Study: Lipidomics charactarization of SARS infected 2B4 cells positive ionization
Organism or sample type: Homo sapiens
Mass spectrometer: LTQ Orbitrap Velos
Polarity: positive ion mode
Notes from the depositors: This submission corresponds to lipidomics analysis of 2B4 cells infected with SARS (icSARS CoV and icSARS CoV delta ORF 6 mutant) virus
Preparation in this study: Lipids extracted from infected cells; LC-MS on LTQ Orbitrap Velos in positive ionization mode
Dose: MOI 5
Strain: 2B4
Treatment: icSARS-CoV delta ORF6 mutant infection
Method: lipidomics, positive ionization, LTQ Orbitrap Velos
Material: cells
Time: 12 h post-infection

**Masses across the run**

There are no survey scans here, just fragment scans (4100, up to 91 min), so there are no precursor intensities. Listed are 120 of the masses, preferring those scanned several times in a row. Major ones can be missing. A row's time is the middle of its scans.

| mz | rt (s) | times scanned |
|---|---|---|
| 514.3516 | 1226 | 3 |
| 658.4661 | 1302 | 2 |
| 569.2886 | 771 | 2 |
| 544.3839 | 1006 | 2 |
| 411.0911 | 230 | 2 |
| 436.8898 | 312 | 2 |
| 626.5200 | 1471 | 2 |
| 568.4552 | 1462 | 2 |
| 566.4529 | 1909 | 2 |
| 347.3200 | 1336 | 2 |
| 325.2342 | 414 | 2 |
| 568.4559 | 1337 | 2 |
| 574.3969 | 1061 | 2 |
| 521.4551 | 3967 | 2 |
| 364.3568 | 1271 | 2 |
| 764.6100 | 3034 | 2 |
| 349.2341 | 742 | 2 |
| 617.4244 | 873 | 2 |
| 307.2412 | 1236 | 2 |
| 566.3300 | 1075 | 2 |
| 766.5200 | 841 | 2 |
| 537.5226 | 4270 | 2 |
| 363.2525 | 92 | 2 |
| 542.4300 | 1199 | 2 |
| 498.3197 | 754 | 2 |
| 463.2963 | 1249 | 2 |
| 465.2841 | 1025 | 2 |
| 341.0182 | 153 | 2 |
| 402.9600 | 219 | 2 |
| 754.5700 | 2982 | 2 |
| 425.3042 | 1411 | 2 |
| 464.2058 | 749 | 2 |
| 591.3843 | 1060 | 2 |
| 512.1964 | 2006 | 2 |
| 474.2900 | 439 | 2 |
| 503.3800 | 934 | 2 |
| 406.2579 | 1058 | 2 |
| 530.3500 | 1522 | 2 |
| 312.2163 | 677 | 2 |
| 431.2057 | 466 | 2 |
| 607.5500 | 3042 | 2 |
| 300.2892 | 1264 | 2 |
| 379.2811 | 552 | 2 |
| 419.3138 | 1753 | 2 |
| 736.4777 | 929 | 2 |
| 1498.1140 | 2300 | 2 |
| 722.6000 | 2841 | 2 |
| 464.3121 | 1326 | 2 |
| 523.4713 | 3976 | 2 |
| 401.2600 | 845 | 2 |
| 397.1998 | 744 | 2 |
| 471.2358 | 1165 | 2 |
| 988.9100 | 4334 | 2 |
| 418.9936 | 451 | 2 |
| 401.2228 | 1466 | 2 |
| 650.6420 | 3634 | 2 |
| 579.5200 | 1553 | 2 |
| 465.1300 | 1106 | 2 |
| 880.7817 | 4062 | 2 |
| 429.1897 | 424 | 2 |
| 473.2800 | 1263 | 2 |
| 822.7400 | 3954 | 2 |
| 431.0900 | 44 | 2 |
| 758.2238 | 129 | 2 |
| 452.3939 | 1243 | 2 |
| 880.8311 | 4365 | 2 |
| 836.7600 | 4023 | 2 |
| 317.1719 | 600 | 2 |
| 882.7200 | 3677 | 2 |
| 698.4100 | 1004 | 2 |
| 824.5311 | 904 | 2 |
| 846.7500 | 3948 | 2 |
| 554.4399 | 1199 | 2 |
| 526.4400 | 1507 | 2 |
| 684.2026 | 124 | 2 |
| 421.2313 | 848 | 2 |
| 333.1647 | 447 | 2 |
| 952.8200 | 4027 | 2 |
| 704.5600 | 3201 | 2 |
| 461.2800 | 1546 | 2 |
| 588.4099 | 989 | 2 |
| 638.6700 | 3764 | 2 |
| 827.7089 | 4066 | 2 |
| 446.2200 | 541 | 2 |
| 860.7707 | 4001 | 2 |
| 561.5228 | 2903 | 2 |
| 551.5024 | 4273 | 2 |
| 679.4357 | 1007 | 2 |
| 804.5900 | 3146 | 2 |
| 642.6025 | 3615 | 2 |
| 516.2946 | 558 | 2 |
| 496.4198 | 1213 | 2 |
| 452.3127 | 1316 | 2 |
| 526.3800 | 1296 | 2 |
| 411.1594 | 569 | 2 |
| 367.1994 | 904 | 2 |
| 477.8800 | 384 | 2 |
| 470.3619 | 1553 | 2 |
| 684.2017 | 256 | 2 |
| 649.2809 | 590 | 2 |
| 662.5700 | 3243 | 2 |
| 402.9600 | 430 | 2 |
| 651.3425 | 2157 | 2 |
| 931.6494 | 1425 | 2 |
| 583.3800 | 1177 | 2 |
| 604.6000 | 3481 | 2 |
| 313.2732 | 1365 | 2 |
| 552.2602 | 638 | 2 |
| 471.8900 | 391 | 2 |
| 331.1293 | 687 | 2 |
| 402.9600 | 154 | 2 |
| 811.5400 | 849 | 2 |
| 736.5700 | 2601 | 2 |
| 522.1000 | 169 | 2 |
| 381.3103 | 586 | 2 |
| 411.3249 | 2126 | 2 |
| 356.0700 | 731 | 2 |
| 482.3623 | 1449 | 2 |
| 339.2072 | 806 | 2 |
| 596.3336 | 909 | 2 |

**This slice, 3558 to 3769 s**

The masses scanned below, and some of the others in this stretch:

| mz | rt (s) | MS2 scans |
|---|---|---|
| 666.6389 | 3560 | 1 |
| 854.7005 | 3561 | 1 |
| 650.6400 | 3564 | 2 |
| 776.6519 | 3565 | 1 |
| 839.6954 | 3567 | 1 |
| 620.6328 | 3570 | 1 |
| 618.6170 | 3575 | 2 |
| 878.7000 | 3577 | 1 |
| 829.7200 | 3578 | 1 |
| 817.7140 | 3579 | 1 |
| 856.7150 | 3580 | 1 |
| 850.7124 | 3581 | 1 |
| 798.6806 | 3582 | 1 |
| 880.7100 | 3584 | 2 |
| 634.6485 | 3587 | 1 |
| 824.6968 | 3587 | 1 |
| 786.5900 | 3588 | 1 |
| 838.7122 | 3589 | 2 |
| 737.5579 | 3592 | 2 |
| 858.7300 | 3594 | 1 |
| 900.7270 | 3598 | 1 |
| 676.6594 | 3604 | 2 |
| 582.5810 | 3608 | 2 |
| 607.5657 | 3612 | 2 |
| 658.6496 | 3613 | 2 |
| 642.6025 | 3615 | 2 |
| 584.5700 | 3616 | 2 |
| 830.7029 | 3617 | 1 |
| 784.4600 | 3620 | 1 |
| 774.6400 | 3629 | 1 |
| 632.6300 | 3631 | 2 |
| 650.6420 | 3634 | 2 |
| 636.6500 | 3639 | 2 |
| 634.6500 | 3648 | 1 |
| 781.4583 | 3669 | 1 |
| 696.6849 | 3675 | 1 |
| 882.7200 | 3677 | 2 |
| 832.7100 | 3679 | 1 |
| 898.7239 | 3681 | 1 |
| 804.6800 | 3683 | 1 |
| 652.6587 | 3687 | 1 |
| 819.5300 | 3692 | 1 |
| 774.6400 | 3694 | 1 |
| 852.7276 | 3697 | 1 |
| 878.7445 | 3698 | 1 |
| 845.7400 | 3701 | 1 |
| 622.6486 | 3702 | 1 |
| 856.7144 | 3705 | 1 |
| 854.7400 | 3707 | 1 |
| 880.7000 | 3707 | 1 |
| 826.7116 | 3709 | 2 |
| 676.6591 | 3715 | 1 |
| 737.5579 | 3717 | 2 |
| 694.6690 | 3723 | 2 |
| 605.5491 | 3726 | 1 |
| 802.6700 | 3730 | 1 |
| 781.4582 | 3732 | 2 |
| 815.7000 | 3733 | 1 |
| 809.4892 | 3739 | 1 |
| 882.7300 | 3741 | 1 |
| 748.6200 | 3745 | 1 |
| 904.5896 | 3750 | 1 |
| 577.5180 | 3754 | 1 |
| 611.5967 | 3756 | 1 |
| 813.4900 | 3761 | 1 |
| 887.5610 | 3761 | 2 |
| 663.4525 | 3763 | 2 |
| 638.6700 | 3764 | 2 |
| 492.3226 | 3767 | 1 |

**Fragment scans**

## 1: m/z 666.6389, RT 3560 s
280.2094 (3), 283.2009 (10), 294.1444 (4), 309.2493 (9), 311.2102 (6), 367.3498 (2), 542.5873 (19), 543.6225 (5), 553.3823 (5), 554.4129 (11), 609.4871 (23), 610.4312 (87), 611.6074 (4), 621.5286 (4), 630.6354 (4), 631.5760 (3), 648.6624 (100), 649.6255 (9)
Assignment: Best ion formula, uncertain: C42H84NO4+. Much of the strong signal is not assigned to this ion.

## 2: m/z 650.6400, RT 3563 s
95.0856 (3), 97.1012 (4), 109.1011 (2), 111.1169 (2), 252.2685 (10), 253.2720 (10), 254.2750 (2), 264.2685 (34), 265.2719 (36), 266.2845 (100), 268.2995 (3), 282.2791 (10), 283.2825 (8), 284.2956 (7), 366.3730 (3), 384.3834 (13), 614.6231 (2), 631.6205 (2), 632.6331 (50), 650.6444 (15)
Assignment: Level 3: Cer 18:1;O2/24:0 | C42H83NO3 | [M+H]+.
Assigned peaks: m/z 252.2685 C17H34N+; m/z 264.2685 C18H34N+; m/z 266.2845 C18H36N+; m/z 282.2791 C18H36NO+; m/z 284.2956 C18H38NO+; m/z 384.3834 C24H50NO2+; m/z 632.6331 C42H82NO2+ (H2O lost); m/z 650.6444 C42H84NO3+ (precursor)

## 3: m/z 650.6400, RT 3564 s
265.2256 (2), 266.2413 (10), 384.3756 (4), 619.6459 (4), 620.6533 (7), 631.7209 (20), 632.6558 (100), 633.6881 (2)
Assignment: Ion formula C42H84NO3+; adduct and structure open. This scan alone may not settle the call. Much of the strong signal is not assigned to this ion.

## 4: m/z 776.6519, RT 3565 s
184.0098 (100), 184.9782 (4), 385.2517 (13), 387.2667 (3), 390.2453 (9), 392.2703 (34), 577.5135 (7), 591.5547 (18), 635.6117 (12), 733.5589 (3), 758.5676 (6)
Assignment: Best ion formula, uncertain: C44H91NO7P+. This scan alone may not settle the call. Much of the strong signal is not assigned to this ion.

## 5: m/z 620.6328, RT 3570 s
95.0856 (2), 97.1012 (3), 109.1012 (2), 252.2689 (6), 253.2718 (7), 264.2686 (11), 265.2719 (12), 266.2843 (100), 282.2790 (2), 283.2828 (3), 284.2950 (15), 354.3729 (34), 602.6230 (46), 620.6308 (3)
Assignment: Ion formula C41H82NO2+; adduct and structure open. Class: Sphingolipids.
Assigned peaks: m/z 252.2689 C17H34N+; m/z 264.2686 C18H34N+; m/z 266.2843 C18H36N+; m/z 284.2950 C18H38NO+; m/z 354.3729 C23H48NO+; m/z 602.6230 C41H80NO+ (H2O lost); m/z 620.6308 C41H82NO2+ (precursor)

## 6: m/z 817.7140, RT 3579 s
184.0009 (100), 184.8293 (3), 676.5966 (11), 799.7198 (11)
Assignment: Best ion formula, uncertain: C47H98N2O6P+.
Assigned peaks: m/z 184.0009 C3H7NO6P+; m/z 676.5966 C39H83NO5P+ (C8H15NO lost)

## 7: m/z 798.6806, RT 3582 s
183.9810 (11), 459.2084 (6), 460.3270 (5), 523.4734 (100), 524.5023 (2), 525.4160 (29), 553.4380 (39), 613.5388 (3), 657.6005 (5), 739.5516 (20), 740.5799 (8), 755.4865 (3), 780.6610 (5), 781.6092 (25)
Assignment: Likely formula C47H88O8 ([M+NH4]+, ion C47H92NO8+).
Ranked candidates for C47H88O8 [M+NH4]+: CCCCCCC(CCCCCCCCCCCCC(=O)OCCCOC(=O)CCCCCCCCC(CCCCCC)OC(=O)CCC)OC(=O)CCC 0.05; CCCCCCCCCC(CCCCCCCC(=O)OCCCOC(=O)CCCCCCCCC(CCCCCCCC)OC(=O)CCC)OC(=O)CCC 0.04; CCCCCCC(CCCCCCCCC(=O)OCCCOC(=O)CCCCCCCCC(CCCCCC)OC(=O)CCCCC)OC(=O)CCCCC 0.03; CCCCCCCCCCOC(=O)CCCCCC(=O)OCC(C)COC(=O)CCCCCCCC(=O)OC(CCCCCCCC)CCCCCCCC 0.03; not listed 0.85
Assigned peaks: m/z 460.3270 C24H46NO7+; m/z 523.4734 C33H63O4+; m/z 525.4160 C31H57O6+; m/z 657.6005 C40H81O6+ (C7H11NO2 lost)

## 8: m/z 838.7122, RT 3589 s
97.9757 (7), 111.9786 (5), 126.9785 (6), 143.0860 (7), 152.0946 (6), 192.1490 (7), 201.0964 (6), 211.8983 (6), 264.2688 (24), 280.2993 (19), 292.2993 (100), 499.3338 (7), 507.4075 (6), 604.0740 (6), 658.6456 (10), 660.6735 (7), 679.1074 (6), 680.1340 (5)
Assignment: Likely formula C50H95NO8 ([M+H]+, ion C50H96NO8+). Class: Sphingolipids. This scan alone may not settle the call.
Assigned peaks: m/z 143.0860 C11H11+; m/z 264.2688 C18H34N+; m/z 280.2993 C19H38N+; m/z 292.2993 C20H38N+; m/z 658.6456 C44H84NO2+ (C6H12O6 lost)

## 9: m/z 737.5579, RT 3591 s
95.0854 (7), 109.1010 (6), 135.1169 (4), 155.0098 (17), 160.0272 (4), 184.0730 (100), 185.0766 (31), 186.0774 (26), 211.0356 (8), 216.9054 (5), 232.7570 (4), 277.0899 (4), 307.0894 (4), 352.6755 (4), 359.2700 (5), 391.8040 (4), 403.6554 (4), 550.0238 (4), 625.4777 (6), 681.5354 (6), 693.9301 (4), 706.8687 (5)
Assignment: Likely the lipid SM 37:5;O2 (C42H77N2O6P, [M+H]+).
Assigned peaks: m/z 95.0854 C7H11+; m/z 109.1010 C8H13+; m/z 135.1169 C10H15+; m/z 155.0098 C3H8O5P+; m/z 184.0730 C5H15NO4P+; m/z 681.5354 C39H74N2O5P+ (C3H4O lost)

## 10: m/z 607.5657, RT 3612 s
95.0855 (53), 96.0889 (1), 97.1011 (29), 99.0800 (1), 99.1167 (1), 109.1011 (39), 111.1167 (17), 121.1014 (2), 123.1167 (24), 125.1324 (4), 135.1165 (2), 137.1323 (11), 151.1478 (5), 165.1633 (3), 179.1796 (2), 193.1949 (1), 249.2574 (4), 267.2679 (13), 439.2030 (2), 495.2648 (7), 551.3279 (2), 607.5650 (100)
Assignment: Ion formula C39H75O4+; adduct and structure open. Class: Glycerolipids.
Assigned peaks: m/z 95.0855 C7H11+; m/z 97.1011 C7H13+; m/z 109.1011 C8H13+; m/z 111.1167 C8H15+; m/z 123.1167 C9H15+; m/z 125.1324 C9H17+; m/z 137.1323 C10H17+; m/z 151.1478 C11H19+; m/z 165.1633 C12H21+; m/z 249.2574 C18H33+; m/z 267.2679 C18H35O+; m/z 607.5650 C39H75O4+ (precursor)

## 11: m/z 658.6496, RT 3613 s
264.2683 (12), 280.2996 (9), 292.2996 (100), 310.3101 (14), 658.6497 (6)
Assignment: Ion formula C44H84NO2+; adduct and structure open. Class: Sphingolipids.
Assigned peaks: m/z 264.2683 C18H34N+; m/z 280.2996 C19H38N+; m/z 292.2996 C20H38N+; m/z 310.3101 C20H40NO+; m/z 658.6497 C44H84NO2+ (precursor)

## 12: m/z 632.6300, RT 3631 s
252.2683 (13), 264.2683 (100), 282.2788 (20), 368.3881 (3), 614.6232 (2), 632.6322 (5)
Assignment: Ion formula C42H82NO2+; adduct and structure open. Class: Sphingolipids.
Assigned peaks: m/z 252.2683 C17H34N+; m/z 264.2683 C18H34N+; m/z 282.2788 C18H36NO+; m/z 632.6322 C42H82NO2+ (precursor)

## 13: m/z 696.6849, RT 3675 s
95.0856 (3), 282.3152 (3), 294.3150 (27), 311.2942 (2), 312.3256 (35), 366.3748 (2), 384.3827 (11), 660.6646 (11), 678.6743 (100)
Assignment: Likely formula C44H89NO4 ([M+H]+, ion C44H90NO4+).
Assigned peaks: m/z 294.3150 C20H40N+; m/z 312.3256 C20H42NO+; m/z 384.3827 C24H50NO2+; m/z 660.6646 C44H86NO2+ (2 H2O lost); m/z 678.6743 C44H88NO3+ (H2O lost)

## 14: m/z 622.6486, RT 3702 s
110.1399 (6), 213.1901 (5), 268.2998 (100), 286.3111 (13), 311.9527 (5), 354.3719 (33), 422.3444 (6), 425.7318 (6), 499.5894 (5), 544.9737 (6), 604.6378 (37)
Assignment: Likely formula C41H83NO2 ([M+H]+, ion C41H84NO2+). Class: Fatty Acyls.
Ranked candidates for C41H83NO2 [M+H]+: CCCCCCCCCCCCCCCCCCCCCCC(=O)NC(C)C(O)CCCCCCCCCCCCCCC (in silico) 0.19; not listed 0.81
Assigned peaks: m/z 268.2998 C18H38N+; m/z 286.3111 C18H40NO+; m/z 354.3719 C23H48NO+; m/z 604.6378 C41H82NO+ (H2O lost)

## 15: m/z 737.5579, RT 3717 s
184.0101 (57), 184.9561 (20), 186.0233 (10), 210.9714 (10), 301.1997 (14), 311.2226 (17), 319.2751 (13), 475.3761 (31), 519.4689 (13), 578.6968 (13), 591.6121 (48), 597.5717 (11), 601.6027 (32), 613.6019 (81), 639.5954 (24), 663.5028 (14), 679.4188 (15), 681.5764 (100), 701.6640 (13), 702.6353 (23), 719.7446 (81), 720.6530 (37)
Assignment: Best ion formula, uncertain: C42H78N2O6P+. This scan alone may not settle the call.

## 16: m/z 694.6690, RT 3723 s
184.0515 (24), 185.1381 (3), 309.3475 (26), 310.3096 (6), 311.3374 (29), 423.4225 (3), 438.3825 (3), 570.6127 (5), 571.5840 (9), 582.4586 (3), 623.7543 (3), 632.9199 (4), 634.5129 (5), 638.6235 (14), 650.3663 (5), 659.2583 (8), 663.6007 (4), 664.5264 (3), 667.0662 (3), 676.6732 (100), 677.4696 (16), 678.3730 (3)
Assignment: Best ion formula, uncertain: C44H88NO4+. Another ion of the same compound would help confirm this. Much of the strong signal is not assigned to this ion.

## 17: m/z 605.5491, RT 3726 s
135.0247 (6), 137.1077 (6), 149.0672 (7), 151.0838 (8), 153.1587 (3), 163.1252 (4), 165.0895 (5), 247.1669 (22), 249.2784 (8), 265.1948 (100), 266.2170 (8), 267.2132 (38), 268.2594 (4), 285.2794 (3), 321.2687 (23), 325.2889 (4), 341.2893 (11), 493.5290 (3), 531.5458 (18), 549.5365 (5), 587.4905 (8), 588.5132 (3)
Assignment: Ion formula C39H73O4+; adduct and structure open. This scan alone may not settle the call.

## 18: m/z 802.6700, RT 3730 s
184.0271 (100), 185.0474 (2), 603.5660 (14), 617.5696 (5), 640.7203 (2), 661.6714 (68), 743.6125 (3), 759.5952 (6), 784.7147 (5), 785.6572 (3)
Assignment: Best ion formula, uncertain: C46H93NO7P+. This scan alone may not settle the call.

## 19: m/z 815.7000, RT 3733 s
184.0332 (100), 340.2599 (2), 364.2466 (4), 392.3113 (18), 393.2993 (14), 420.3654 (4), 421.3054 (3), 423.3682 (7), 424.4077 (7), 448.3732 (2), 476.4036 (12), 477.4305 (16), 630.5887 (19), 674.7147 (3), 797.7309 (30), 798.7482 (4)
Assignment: Best ion formula, uncertain: C47H96N2O6P+. This scan alone may not settle the call. Much of the strong signal is not assigned to this ion.

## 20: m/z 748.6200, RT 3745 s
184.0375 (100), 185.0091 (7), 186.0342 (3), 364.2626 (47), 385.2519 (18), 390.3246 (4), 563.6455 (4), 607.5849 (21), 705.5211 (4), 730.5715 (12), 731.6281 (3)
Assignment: Likely the lipid PC O-34:0 (C42H86NO7P, [M+H]+).
Assigned peaks: m/z 184.0375 C4H11NO5P+; m/z 563.6455 C40H83+ (C2H4NO7P lost)

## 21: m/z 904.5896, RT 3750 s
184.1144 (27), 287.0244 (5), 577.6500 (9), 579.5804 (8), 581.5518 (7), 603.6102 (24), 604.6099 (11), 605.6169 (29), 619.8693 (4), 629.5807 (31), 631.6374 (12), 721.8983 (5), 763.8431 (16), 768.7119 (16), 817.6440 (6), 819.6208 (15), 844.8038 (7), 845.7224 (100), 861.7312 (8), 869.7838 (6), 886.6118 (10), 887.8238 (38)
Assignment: Best ion formula, uncertain: C47H87NO13P+. Much of the strong signal is not assigned to this ion.

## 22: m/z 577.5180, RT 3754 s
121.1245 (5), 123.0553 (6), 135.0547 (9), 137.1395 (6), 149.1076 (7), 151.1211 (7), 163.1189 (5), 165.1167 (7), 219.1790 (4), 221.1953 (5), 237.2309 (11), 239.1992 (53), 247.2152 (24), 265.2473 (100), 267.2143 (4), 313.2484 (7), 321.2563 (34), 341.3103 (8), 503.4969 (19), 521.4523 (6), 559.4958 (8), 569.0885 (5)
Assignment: Ion formula C37H69O4+; adduct and structure open. This scan alone may not settle the call.

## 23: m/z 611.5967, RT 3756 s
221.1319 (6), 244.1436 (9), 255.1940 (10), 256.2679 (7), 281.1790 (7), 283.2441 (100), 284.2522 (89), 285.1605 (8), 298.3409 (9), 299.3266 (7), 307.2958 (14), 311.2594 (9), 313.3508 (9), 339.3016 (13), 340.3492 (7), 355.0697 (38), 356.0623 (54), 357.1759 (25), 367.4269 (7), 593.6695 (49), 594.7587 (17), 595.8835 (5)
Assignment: Best ion formula, uncertain: C39H79O4+. This scan alone may not settle the call.

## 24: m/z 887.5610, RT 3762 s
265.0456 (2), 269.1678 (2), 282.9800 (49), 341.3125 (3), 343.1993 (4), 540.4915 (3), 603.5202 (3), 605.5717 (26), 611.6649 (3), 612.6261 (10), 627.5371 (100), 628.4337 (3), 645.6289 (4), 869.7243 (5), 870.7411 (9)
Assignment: Likely formula C45H85O13P ([M+Na]+, ion C45H85NaO13P+). Class: Glycerophospholipids. This scan alone may not settle the call.
Assigned peaks: m/z 627.5371 C41H71O4+

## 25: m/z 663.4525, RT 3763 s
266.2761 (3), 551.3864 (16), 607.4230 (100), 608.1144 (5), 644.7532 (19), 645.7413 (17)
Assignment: Ion formula C42H64O4P+; adduct and structure open. This scan alone may not settle the call.

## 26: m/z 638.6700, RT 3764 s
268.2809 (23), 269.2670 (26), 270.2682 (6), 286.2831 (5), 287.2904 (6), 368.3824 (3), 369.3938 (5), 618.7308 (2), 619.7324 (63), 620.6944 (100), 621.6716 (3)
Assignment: Likely inorganic or metal-containing ion.

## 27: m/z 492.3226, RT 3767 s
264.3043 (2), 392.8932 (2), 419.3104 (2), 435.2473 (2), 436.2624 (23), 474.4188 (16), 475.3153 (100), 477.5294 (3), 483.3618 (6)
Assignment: Best ion formula, uncertain: C28H47NO4P+. Another ion of the same compound would help confirm this. Much of the strong signal is not assigned to this ion.

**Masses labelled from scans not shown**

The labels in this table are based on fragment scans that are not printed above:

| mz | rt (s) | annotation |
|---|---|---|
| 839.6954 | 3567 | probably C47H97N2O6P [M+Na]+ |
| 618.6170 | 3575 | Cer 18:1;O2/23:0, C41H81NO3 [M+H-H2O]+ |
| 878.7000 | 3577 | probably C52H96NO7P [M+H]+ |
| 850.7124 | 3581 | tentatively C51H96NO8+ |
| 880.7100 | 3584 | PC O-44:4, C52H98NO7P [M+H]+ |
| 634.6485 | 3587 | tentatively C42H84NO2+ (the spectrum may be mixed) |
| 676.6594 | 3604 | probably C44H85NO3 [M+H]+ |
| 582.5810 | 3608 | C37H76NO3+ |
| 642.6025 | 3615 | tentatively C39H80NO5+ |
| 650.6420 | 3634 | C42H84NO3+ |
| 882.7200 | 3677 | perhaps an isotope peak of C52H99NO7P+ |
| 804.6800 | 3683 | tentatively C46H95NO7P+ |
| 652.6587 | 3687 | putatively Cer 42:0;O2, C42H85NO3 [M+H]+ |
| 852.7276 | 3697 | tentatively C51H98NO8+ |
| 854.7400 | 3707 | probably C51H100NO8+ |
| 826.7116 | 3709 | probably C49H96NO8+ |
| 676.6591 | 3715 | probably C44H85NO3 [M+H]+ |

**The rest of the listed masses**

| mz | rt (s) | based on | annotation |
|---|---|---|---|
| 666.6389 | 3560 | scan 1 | tentatively C42H84NO4+ (the spectrum may be mixed) |
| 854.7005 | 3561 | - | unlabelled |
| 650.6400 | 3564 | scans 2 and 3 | Cer 18:1;O2/24:0, C42H83NO3 [M+H]+ |
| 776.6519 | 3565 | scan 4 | tentatively C44H91NO7P+ (the spectrum may be mixed) |
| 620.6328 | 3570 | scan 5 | C41H82NO2+ |
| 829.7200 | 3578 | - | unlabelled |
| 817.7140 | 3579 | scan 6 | tentatively C47H98N2O6P+ |
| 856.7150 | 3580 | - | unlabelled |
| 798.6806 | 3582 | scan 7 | probably C47H88O8 [M+NH4]+ |
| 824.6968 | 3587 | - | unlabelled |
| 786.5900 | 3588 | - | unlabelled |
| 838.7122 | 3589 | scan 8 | probably C50H95NO8 [M+H]+ |
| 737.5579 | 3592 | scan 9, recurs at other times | likely SM 37:5;O2, C42H77N2O6P [M+H]+ (perhaps background, or a peak's tail) |
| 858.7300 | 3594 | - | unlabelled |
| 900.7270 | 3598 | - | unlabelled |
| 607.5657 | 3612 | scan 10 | C39H75O4+ |
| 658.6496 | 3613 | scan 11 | C44H84NO2+ |
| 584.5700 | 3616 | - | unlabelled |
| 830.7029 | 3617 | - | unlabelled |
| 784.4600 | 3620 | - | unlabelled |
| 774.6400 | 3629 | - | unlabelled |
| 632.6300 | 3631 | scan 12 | C42H82NO2+ |
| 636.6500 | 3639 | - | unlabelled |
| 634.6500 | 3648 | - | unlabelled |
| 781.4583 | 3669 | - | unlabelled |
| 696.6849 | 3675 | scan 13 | probably C44H89NO4 [M+H]+ |
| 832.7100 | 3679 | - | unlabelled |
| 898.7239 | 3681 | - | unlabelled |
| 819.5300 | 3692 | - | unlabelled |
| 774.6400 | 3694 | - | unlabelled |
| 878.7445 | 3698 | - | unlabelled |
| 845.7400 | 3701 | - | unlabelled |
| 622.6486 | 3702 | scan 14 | probably C41H83NO2 [M+H]+ |
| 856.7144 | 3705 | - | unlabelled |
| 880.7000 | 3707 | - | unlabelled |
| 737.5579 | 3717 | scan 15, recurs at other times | tentatively C42H78N2O6P+ (perhaps background, or a peak's tail) |
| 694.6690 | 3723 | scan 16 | tentatively C44H88NO4+ (the spectrum may be mixed) |
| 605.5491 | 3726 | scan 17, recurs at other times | probably C39H73O4+ (perhaps background, or a peak's tail) |
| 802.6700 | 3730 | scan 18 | tentatively C46H93NO7P+ |
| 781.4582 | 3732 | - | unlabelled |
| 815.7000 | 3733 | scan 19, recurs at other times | tentatively C47H96N2O6P+ (the spectrum may be mixed) (perhaps background, or a peak's tail) |
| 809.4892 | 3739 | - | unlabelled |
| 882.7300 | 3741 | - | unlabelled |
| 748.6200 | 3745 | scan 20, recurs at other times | likely PC O-34:0, C42H86NO7P [M+H]+ (perhaps background, or a peak's tail) |
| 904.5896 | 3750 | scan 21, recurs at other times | tentatively C47H87NO13P+ (the spectrum may be mixed) (perhaps background, or a peak's tail) |
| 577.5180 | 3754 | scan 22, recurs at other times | probably C37H69O4+ (perhaps background, or a peak's tail) |
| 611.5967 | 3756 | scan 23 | tentatively C39H79O4+ |
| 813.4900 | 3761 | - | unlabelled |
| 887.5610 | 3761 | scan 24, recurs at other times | probably C45H85O13P [M+Na]+ (perhaps background, or a peak's tail) |
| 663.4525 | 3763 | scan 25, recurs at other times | probably C42H64O4P+ (perhaps background, or a peak's tail) |
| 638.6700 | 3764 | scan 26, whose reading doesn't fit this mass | unlabelled |
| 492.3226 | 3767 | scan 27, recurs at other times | tentatively C28H47NO4P+ (the spectrum may be mixed) (perhaps background, or a peak's tail) |